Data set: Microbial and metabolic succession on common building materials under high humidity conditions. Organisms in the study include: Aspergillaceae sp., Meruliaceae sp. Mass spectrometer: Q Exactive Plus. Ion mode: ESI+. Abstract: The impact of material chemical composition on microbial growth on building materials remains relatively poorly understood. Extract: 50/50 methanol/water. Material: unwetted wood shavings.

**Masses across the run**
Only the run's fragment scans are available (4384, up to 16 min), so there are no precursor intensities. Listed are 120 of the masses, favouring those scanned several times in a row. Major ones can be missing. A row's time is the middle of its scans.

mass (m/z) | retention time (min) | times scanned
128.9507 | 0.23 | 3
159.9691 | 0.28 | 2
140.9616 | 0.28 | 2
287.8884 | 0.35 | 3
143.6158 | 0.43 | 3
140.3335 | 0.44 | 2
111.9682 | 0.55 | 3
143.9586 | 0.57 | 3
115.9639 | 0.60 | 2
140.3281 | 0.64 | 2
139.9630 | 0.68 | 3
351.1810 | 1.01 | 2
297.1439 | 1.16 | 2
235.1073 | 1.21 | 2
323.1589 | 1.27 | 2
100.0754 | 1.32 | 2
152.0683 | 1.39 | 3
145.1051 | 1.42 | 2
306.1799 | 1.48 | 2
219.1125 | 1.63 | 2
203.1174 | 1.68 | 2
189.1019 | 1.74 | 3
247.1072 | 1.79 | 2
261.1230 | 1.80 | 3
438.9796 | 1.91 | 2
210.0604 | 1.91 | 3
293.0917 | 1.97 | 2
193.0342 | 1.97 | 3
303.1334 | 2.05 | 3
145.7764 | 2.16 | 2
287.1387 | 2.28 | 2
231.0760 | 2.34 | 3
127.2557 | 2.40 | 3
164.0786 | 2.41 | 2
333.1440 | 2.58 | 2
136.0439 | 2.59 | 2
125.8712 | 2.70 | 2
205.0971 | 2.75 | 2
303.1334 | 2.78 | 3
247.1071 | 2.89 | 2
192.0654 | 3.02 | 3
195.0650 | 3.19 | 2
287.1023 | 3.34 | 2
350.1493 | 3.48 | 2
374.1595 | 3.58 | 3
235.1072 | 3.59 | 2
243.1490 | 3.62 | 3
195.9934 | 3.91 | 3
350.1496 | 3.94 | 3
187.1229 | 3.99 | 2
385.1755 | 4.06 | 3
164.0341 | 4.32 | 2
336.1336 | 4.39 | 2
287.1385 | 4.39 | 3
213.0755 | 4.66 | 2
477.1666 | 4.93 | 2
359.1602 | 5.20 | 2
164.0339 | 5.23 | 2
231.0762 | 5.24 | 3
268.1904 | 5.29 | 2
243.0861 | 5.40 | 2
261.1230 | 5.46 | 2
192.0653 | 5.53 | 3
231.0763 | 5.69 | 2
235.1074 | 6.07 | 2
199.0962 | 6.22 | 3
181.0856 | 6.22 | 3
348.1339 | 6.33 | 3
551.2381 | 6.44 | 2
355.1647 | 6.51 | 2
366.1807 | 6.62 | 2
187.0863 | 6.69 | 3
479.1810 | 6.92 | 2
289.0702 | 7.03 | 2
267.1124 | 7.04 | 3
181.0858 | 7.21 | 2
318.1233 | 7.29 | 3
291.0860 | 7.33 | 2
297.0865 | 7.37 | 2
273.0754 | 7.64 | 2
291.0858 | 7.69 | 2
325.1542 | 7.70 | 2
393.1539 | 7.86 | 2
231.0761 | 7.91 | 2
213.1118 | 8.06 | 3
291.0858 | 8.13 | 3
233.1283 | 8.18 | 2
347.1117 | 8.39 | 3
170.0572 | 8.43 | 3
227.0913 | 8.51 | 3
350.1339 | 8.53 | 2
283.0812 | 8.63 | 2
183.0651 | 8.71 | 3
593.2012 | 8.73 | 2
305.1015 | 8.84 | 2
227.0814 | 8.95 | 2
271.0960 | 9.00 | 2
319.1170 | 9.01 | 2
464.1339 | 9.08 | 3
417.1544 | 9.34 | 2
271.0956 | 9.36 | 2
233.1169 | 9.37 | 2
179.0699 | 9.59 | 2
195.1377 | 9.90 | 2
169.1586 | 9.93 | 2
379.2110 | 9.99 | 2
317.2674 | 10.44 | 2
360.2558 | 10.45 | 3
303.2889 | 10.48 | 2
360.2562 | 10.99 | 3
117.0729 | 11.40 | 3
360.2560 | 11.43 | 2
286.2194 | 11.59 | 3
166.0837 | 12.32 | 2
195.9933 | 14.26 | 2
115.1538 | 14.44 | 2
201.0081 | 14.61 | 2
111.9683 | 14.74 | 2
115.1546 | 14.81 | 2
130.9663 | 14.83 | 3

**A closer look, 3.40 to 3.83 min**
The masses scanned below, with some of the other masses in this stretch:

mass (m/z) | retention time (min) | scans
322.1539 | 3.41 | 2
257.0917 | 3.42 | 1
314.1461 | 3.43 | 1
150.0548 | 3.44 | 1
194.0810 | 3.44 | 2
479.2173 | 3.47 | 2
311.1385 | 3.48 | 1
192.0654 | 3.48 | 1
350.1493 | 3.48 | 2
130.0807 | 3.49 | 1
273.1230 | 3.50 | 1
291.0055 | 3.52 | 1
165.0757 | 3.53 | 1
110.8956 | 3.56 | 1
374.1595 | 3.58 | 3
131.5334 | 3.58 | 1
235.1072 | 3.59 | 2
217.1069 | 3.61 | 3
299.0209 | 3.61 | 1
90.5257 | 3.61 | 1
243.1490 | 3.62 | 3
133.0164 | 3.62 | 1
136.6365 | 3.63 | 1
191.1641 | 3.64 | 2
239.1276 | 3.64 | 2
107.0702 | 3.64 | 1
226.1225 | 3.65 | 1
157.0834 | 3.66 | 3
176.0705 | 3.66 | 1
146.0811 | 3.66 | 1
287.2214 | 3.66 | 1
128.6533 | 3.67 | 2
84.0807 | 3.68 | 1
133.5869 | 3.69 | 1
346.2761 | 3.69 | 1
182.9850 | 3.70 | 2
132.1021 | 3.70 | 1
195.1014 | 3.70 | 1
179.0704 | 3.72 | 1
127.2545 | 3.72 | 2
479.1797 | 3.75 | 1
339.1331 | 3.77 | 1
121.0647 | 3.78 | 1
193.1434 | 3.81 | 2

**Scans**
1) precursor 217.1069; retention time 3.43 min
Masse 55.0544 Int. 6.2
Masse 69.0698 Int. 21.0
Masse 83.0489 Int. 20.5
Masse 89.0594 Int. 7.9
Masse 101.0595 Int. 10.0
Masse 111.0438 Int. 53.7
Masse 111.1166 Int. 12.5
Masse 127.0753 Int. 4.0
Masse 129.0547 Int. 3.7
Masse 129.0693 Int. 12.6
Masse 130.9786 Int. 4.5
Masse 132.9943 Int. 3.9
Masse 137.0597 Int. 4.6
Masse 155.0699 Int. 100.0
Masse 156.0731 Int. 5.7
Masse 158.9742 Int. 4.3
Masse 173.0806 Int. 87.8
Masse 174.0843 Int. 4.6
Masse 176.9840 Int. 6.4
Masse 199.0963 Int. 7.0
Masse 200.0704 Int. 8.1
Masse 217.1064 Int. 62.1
Ion formula C10H17O5+; adduct and structure open.
Peak formulas, by exact mass:
- 55.0544: C4H7+
- 69.0698: C5H9+
- 83.0489: C5H7O+
- 89.0594: C4H9O2+
- 101.0595: C5H9O2+
- 111.0438: C6H7O2+
- 111.1166: C8H15+
- 137.0597: C8H9O2+
- 155.0699: C8H11O3+ (loss of C2H6O2)
- 173.0806: C8H13O4+ (loss of C2H4O)
- 199.0963: C10H15O4+ (loss of H2O)
- 217.1064: C10H17O5+ precursor

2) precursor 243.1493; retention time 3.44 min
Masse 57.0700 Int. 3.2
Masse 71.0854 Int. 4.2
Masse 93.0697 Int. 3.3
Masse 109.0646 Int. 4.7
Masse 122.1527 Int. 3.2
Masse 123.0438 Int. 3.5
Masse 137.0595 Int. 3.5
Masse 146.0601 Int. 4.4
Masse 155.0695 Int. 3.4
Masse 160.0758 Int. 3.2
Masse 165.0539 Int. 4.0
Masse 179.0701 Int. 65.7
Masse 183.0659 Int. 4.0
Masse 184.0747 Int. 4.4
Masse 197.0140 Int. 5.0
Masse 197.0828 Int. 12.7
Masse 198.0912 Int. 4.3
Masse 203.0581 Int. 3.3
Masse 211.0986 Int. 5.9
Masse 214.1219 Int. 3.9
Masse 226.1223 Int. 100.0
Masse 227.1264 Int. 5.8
[M+H]+ of C15H18N2O; best candidate, uncertain: Huperzine A, CC=C1C2C=C(C)CC1(N)c1ccc(O)nc1C2. Likely class: Quinolines and derivatives.
Peak formulas, by exact mass:
- 71.0854: C5H11+
- 109.0646: C7H9O+
- 146.0601: C9H8NO+ (loss of C6H11N)
- 184.0747: C12H10NO+ (loss of C3H9N)
- 197.0828: C13H11NO+•
- 198.0912: C13H12NO+ (loss of C2H7N)
- 226.1223: C15H16NO+ (loss of NH3)
Structure candidates for C15H18N2O [M+H]+, most likely first:
- Huperzine A, CC=C1C2C=C(C)CC1(N)c1ccc(O)nc1C2 (0.61)
- Huperzine C, C=CC1C2C=C(C)CC1(N)c1ccc(O)nc1C2 (0.12)
- Selagine, CC=C1C2CC(C)=CC1(N)c1ccc(=O)[nH]c1C2 (0.09)
- something else (0.18)

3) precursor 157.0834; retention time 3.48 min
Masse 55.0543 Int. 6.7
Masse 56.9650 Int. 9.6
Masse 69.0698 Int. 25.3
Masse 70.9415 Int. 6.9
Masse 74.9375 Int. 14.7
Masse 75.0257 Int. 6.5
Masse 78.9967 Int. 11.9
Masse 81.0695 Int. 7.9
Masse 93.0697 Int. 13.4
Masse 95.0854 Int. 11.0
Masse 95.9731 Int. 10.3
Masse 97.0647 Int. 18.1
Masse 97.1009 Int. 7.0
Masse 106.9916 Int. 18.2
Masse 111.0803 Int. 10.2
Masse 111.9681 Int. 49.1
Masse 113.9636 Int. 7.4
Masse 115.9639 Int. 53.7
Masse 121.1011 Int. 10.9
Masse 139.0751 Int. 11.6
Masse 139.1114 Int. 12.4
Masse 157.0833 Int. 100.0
Tentative composition C6H14NaO3+. This scan alone may not settle the call. Much of the strong signal is not assigned to this ion.

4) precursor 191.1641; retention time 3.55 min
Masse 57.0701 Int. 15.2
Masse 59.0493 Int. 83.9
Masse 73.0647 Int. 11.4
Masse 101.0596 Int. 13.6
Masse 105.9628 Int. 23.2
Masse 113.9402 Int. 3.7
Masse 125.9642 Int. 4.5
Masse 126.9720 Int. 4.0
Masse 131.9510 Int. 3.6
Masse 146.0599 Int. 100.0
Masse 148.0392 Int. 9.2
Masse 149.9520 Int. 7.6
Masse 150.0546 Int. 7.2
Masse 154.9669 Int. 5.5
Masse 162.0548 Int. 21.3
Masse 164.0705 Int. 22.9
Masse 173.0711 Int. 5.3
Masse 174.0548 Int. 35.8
Ion formula C10H23O3+; adduct and structure open. This scan alone may not settle the call. Much of the strong signal is not assigned to this ion.

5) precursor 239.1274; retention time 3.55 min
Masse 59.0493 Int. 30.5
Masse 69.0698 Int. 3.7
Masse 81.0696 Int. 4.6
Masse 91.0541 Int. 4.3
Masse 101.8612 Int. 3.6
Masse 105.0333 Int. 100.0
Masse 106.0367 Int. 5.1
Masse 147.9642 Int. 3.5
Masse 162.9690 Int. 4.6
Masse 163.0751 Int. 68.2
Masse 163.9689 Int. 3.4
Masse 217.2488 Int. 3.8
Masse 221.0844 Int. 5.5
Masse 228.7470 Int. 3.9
Ion C13H19O4+, likely [M+H]+ of C13H18O4; structure open.
Peak formulas, by exact mass:
- 59.0493: C3H7O+
- 81.0696: C6H9+
- 91.0541: C7H7+
- 105.0333: C7H5O+
- 163.0751: C10H11O2+ (loss of C3H8O2)
Structure candidates for C13H18O4 [M+H]+, most likely first:
- 2-[2-(2-methoxyethoxy)ethoxy]-1-phenylethanone, COCCOCCOCC(=O)c1ccccc1 (0.14)
- 1-(2-hydroxypropoxy)propan-2-yl benzoate, CC(O)COCC(C)OC(=O)c1ccccc1 (0.09)
- something else (0.77)

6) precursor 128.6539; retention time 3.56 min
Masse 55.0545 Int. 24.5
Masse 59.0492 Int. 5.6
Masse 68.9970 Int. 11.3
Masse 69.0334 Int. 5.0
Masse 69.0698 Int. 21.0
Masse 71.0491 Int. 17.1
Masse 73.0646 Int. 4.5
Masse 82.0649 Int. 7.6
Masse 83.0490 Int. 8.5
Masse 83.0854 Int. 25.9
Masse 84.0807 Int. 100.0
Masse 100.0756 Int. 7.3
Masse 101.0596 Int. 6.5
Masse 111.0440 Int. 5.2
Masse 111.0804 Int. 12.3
No confident formula. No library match.

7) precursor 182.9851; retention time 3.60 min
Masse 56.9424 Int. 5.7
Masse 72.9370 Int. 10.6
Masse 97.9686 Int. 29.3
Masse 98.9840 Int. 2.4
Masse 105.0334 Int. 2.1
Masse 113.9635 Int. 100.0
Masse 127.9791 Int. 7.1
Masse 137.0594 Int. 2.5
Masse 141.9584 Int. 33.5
Likely inorganic or metal-containing ion.

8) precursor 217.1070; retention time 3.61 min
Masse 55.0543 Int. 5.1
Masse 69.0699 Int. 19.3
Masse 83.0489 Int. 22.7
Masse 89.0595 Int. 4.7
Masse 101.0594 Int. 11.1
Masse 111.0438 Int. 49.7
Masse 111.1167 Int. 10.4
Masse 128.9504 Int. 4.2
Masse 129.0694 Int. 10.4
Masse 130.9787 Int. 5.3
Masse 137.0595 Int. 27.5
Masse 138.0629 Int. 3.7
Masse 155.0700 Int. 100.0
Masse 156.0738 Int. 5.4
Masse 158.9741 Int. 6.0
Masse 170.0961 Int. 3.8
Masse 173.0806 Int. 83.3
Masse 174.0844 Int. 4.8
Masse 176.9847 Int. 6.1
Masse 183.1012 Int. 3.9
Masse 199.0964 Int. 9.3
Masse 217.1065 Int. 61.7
Ion formula C10H17O5+; adduct and structure open.
Peak formulas, by exact mass:
- 55.0543: C4H7+
- 69.0699: C5H9+
- 83.0489: C5H7O+
- 89.0595: C4H9O2+
- 101.0594: C5H9O2+
- 111.0438: C6H7O2+
- 111.1167: C8H15+
- 137.0595: C8H9O2+
- 155.0700: C8H11O3+ (loss of C2H6O2)
- 173.0806: C8H13O4+ (loss of C2H4O)
- 199.0964: C10H15O4+ (loss of H2O)
- 217.1065: C10H17O5+ precursor

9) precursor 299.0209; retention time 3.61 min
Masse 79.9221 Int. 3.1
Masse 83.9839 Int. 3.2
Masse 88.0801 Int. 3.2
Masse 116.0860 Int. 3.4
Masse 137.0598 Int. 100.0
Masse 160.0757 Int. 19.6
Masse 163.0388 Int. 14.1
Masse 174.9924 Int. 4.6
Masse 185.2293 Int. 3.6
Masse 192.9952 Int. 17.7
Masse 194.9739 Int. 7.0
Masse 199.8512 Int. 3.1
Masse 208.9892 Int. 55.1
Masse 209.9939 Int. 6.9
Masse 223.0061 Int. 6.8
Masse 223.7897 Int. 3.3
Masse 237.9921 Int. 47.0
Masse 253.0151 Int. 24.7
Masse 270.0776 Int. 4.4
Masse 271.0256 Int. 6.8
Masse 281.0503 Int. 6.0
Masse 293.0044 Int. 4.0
Precursor loses CH2O2 to 253.0151. Ranked ion formulas (unconfirmed): C12H11O7S+ 0.88. Top candidate: [M+H]+ of C12H10O7S. Under C12H11O7S+: peaks explained: 271.0256 C11H11O6S+, 253.0151 C11H9O5S+, 223.0061 C10H7O4S+, 208.9892 C9H5O4S+, 192.9952 C9H5O3S+, 163.0388 C9H7O3+, 137.0598 C8H9O2+. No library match.

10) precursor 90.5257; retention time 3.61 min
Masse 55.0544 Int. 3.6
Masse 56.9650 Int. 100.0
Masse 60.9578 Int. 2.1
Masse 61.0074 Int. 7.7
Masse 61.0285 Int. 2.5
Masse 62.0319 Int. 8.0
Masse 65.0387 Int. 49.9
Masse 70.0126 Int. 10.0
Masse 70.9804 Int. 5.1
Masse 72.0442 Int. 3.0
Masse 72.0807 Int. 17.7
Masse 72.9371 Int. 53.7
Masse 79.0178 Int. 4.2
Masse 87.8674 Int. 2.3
No confident formula. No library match.

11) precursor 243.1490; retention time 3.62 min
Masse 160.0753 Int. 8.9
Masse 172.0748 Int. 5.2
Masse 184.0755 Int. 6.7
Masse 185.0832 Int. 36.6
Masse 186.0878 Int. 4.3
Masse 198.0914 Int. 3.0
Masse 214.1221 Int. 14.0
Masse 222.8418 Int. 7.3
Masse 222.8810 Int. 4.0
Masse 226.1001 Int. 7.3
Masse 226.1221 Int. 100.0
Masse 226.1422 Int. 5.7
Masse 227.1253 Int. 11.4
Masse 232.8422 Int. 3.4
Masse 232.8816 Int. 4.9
Ion C15H19N2O+, likely [M+H]+ of C15H18N2O; structure open.
Peak formulas, by exact mass:
- 160.0753: C10H10NO+ (loss of C5H9N)
- 172.0748: C11H10NO+ (loss of C4H9N)
- 184.0755: C12H10NO+ (loss of C3H9N)
- 185.0832: C12H11NO+•
- 214.1221: C14H16NO+ (loss of CH3N)
- 226.1221: C15H16NO+ (loss of NH3)
Structure candidates for C15H18N2O [M+H]+, most likely first:
- Huperzine A, CC=C1C2C=C(C)CC1(N)c1ccc(O)nc1C2 (0.24)
- something else (0.76)

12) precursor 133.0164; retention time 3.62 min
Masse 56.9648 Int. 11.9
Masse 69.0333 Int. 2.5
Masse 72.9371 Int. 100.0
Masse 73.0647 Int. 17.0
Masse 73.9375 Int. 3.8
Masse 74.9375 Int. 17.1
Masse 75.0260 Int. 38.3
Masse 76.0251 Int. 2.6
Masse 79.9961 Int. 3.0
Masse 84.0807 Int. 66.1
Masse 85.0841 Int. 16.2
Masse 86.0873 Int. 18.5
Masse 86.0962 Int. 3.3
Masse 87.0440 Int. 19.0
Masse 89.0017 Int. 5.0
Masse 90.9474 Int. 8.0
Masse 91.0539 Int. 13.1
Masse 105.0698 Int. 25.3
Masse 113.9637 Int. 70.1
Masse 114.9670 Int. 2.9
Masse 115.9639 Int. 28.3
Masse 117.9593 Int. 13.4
No confident formula. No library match.

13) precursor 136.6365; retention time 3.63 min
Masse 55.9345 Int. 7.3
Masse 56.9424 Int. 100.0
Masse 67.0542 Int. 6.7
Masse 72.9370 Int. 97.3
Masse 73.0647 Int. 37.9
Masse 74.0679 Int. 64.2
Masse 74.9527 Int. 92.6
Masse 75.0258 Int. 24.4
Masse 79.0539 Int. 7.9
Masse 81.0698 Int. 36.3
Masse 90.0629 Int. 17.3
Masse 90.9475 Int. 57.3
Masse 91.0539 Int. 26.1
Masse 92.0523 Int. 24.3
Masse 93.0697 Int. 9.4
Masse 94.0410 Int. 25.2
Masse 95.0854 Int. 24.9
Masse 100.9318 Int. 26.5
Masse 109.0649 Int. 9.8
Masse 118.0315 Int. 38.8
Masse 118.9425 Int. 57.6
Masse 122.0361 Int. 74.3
No confident formula. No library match.

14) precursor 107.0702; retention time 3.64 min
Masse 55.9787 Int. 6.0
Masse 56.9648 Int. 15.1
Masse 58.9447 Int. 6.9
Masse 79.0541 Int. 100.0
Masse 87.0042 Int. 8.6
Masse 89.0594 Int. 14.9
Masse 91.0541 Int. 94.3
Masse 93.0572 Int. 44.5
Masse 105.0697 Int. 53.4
Ion formula C4H11O3+; adduct and structure open. Much of the strong signal is not assigned to this ion.

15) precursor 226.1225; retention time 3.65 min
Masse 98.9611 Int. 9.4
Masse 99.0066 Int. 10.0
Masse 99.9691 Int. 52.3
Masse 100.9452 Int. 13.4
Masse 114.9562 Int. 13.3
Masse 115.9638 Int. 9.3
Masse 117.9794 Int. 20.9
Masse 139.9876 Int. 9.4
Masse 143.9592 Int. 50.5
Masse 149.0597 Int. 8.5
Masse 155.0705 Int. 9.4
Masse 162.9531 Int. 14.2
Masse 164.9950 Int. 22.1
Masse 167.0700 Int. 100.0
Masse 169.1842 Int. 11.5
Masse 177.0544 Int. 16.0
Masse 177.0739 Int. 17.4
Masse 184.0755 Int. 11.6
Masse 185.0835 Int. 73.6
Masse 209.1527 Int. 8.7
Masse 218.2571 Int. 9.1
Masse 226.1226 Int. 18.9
This mass peaks at the same time as that of scan 2, and together they fit one molecule, C15H18N2O, as [M+H]+ there and [M+H-NH3]+ here. The ion is then C15H16NO+.

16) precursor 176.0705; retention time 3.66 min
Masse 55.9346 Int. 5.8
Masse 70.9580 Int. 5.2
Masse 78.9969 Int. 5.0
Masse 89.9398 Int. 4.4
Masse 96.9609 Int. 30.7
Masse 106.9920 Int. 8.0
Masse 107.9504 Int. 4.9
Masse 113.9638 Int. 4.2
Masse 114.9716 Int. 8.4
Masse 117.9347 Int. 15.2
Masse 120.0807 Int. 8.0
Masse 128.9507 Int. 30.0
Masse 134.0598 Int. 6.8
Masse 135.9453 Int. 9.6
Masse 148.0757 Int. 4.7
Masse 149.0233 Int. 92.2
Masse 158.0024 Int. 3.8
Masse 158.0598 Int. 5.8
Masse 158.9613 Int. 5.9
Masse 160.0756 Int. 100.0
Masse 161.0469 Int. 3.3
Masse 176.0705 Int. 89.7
Tentative composition C10H10NO2+.

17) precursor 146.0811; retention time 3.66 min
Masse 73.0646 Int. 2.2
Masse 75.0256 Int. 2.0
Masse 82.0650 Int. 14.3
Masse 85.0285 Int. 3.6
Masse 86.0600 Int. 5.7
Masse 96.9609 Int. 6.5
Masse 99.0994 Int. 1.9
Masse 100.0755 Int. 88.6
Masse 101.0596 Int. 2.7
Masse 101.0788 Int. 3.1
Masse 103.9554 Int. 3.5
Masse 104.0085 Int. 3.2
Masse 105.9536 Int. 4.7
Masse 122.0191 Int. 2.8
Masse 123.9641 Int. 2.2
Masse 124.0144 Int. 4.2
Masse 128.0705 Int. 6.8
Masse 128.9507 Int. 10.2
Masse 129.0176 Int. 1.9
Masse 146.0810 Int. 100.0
Ion C6H12NO3+, likely [M+H]+ of C6H11NO3; structure open. Likely class: Carboxylic acids and derivatives.
Peak formulas, by exact mass:
- 82.0650: C5H8N+ (loss of CH2O2 + H2O)
- 85.0285: C4H5O2+ (loss of C2H7NO)
- 86.0600: C4H8NO+ (loss of C2H4O2)
- 100.0755: C5H10NO+ (loss of CH2O2)
- 128.0705: C6H10NO2+ (loss of H2O)
- 146.0810: C6H12NO3+ precursor
Structure candidates for C6H11NO3 [M+H]+, most likely first:
- CN1CC(O)CC1C(=O)O (0.07)
- O=C(O)C1CCC(O)CN1 (0.06)
- something else (0.87)

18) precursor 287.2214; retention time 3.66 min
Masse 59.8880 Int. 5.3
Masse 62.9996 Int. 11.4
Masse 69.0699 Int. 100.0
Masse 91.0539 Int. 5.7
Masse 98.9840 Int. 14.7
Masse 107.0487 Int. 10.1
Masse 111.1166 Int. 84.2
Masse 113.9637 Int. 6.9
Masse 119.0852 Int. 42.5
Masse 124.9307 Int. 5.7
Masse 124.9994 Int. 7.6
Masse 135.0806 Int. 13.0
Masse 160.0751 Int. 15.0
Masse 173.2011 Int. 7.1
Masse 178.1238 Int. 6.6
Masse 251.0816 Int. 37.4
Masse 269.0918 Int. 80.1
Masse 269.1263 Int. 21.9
[M+H]+ of C16H30O4, probably 2,2,4-Trimethyl-1,3-pentadienol diisobutyrate, CC(C)C(=O)OCC(C)(C)C(OC(=O)C(C)C)C(C)C. This scan alone may not settle the call.
Peak formulas, by exact mass:
- 69.0699: C5H9+
- 91.0539: C7H7+
- 107.0487: C7H7O+
- 111.1166: C8H15+
- 119.0852: C9H11+
- 135.0806: C9H11O+
Structure candidates for C16H30O4 [M+H]+, most likely first:
- 2,2,4-Trimethyl-1,3-pentadienol diisobutyrate, CC(C)C(=O)OCC(C)(C)C(OC(=O)C(C)C)C(C)C (0.75)
- something else (0.25)

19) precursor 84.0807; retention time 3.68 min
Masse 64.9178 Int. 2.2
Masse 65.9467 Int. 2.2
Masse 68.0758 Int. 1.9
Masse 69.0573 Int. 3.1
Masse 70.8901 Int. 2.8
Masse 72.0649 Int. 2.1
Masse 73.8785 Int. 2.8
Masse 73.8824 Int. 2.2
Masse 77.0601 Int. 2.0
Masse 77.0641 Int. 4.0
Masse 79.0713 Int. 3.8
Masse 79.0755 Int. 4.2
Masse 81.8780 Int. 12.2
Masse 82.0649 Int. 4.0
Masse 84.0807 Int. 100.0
Tentative composition C5H10N+.

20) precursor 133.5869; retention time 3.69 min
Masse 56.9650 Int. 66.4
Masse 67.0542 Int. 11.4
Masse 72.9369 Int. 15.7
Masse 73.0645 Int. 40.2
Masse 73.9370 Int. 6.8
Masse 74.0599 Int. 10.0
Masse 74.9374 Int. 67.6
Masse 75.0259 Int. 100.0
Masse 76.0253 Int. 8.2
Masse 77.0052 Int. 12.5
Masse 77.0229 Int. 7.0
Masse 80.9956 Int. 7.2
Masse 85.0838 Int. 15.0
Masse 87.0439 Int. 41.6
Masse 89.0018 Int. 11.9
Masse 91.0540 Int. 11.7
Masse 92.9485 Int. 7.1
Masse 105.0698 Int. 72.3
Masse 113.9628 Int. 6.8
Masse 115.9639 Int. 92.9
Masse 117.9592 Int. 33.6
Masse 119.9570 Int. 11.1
No confident formula. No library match.

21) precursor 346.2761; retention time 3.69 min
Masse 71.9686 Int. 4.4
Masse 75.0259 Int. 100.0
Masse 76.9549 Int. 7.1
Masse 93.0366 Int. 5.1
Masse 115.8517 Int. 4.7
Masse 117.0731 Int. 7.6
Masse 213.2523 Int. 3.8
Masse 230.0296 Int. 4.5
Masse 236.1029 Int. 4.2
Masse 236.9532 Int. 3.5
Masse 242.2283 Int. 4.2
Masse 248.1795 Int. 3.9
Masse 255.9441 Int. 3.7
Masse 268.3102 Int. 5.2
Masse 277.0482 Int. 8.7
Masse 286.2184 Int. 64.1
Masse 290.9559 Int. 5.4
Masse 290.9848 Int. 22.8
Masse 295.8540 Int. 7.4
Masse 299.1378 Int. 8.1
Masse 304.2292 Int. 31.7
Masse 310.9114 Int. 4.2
Precursor loses C3H6 to 304.2292. Ranked ion formulas (unconfirmed): C19H40NO2S+ 0.09. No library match.

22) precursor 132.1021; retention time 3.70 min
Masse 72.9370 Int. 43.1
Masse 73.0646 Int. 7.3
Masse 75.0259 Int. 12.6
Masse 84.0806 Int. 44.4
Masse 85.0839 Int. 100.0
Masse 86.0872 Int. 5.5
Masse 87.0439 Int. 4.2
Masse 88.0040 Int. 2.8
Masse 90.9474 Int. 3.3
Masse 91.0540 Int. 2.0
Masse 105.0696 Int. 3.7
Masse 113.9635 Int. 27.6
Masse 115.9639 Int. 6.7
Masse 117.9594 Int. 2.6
Tentative composition C6H14NO2+. This scan alone may not settle the call. Much of the strong signal is not assigned to this ion.

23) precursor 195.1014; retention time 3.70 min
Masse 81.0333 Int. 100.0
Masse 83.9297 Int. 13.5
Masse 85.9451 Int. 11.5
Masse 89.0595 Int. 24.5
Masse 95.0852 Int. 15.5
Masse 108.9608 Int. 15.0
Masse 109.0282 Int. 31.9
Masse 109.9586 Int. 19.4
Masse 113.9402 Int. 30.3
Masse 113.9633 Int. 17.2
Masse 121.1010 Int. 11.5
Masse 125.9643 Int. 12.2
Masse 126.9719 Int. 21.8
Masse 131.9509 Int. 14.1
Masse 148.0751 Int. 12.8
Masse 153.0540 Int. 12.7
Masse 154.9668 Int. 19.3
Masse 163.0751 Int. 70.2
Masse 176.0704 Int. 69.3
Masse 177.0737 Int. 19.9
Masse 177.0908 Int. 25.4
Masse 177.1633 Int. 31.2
Ion C11H15O3+, likely [M+H]+ of C11H14O3; structure open. Much of the strong signal is not assigned to this ion.

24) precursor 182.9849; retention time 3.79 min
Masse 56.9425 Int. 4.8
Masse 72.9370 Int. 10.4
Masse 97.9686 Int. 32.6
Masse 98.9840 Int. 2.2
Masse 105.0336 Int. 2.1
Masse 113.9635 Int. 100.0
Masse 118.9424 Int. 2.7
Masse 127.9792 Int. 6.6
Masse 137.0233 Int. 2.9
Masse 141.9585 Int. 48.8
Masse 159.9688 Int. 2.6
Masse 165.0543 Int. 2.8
Likely inorganic or metal-containing ion.

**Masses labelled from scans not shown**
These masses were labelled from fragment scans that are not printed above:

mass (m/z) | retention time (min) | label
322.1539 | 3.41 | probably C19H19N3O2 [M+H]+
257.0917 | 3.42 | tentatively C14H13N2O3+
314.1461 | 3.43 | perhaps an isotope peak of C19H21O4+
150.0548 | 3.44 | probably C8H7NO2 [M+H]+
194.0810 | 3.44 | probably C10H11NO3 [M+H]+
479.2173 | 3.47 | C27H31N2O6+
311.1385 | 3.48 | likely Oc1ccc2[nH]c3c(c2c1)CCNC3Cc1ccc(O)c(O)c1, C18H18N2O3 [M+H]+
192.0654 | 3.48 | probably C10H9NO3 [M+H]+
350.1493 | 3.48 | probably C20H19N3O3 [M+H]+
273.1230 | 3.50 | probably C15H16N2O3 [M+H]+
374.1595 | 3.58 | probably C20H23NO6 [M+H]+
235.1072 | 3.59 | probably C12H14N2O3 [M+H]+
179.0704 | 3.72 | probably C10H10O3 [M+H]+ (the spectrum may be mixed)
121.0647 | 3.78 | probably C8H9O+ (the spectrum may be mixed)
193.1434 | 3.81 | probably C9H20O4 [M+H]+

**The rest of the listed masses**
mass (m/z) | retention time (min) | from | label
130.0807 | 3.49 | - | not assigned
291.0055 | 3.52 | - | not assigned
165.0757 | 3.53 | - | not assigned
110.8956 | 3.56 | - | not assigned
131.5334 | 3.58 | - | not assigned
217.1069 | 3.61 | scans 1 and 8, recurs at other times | C10H17O5+ (perhaps background, or a peak's tail)
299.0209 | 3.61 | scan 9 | not assigned
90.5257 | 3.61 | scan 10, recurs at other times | not assigned (perhaps background, or a peak's tail)
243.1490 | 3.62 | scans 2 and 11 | tentatively Huperzine A, C15H18N2O [M+H]+
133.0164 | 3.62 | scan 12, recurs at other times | not assigned (perhaps background, or a peak's tail)
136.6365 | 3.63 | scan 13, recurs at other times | not assigned (perhaps background, or a peak's tail)
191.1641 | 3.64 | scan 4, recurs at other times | probably C10H23O3+ (the spectrum may be mixed) (perhaps background, or a peak's tail)
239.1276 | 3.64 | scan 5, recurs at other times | probably C13H18O4 [M+H]+ (perhaps background, or a peak's tail)
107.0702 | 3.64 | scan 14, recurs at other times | probably C4H11O3+ (the spectrum may be mixed) (perhaps background, or a peak's tail)
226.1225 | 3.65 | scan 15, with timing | probably [M+H-NH3]+ of the molecule that gives 243.1490 (tentatively Huperzine A)
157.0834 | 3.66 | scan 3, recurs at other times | tentatively C6H14NaO3+ (the spectrum may be mixed) (perhaps background, or a peak's tail)
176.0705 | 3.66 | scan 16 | tentatively C10H10NO2+
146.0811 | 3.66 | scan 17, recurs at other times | probably C6H11NO3 [M+H]+ (perhaps background, or a peak's tail)
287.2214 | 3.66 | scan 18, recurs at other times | likely 2,2,4-Trimethyl-1,3-pentadienol diisobutyrate, C16H30O4 [M+H]+, usually a lab contaminant (perhaps background, or a peak's tail)
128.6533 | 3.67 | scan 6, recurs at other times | not assigned (perhaps background, or a peak's tail)
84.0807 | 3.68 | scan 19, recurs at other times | tentatively C5H10N+ (perhaps background, or a peak's tail)
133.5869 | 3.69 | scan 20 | not assigned
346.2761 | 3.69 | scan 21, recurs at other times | not assigned (perhaps background, or a peak's tail)
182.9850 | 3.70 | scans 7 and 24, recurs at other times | probably an inorganic or metal-containing ion (perhaps background, or a peak's tail)
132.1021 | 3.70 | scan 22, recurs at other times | tentatively C6H14NO2+ (the spectrum may be mixed) (perhaps background, or a peak's tail)
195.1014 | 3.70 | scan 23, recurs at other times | probably C11H14O3 [M+H]+ (the spectrum may be mixed) (perhaps background, or a peak's tail)
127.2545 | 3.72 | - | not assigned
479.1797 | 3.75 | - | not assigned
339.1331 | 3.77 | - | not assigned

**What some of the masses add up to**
- At 3.62 min, 2 masses probably come from one molecule, tentatively Huperzine A (C15H18N2O): 243.1490 [M+H]+ and 226.1225 [M+H-NH3]+.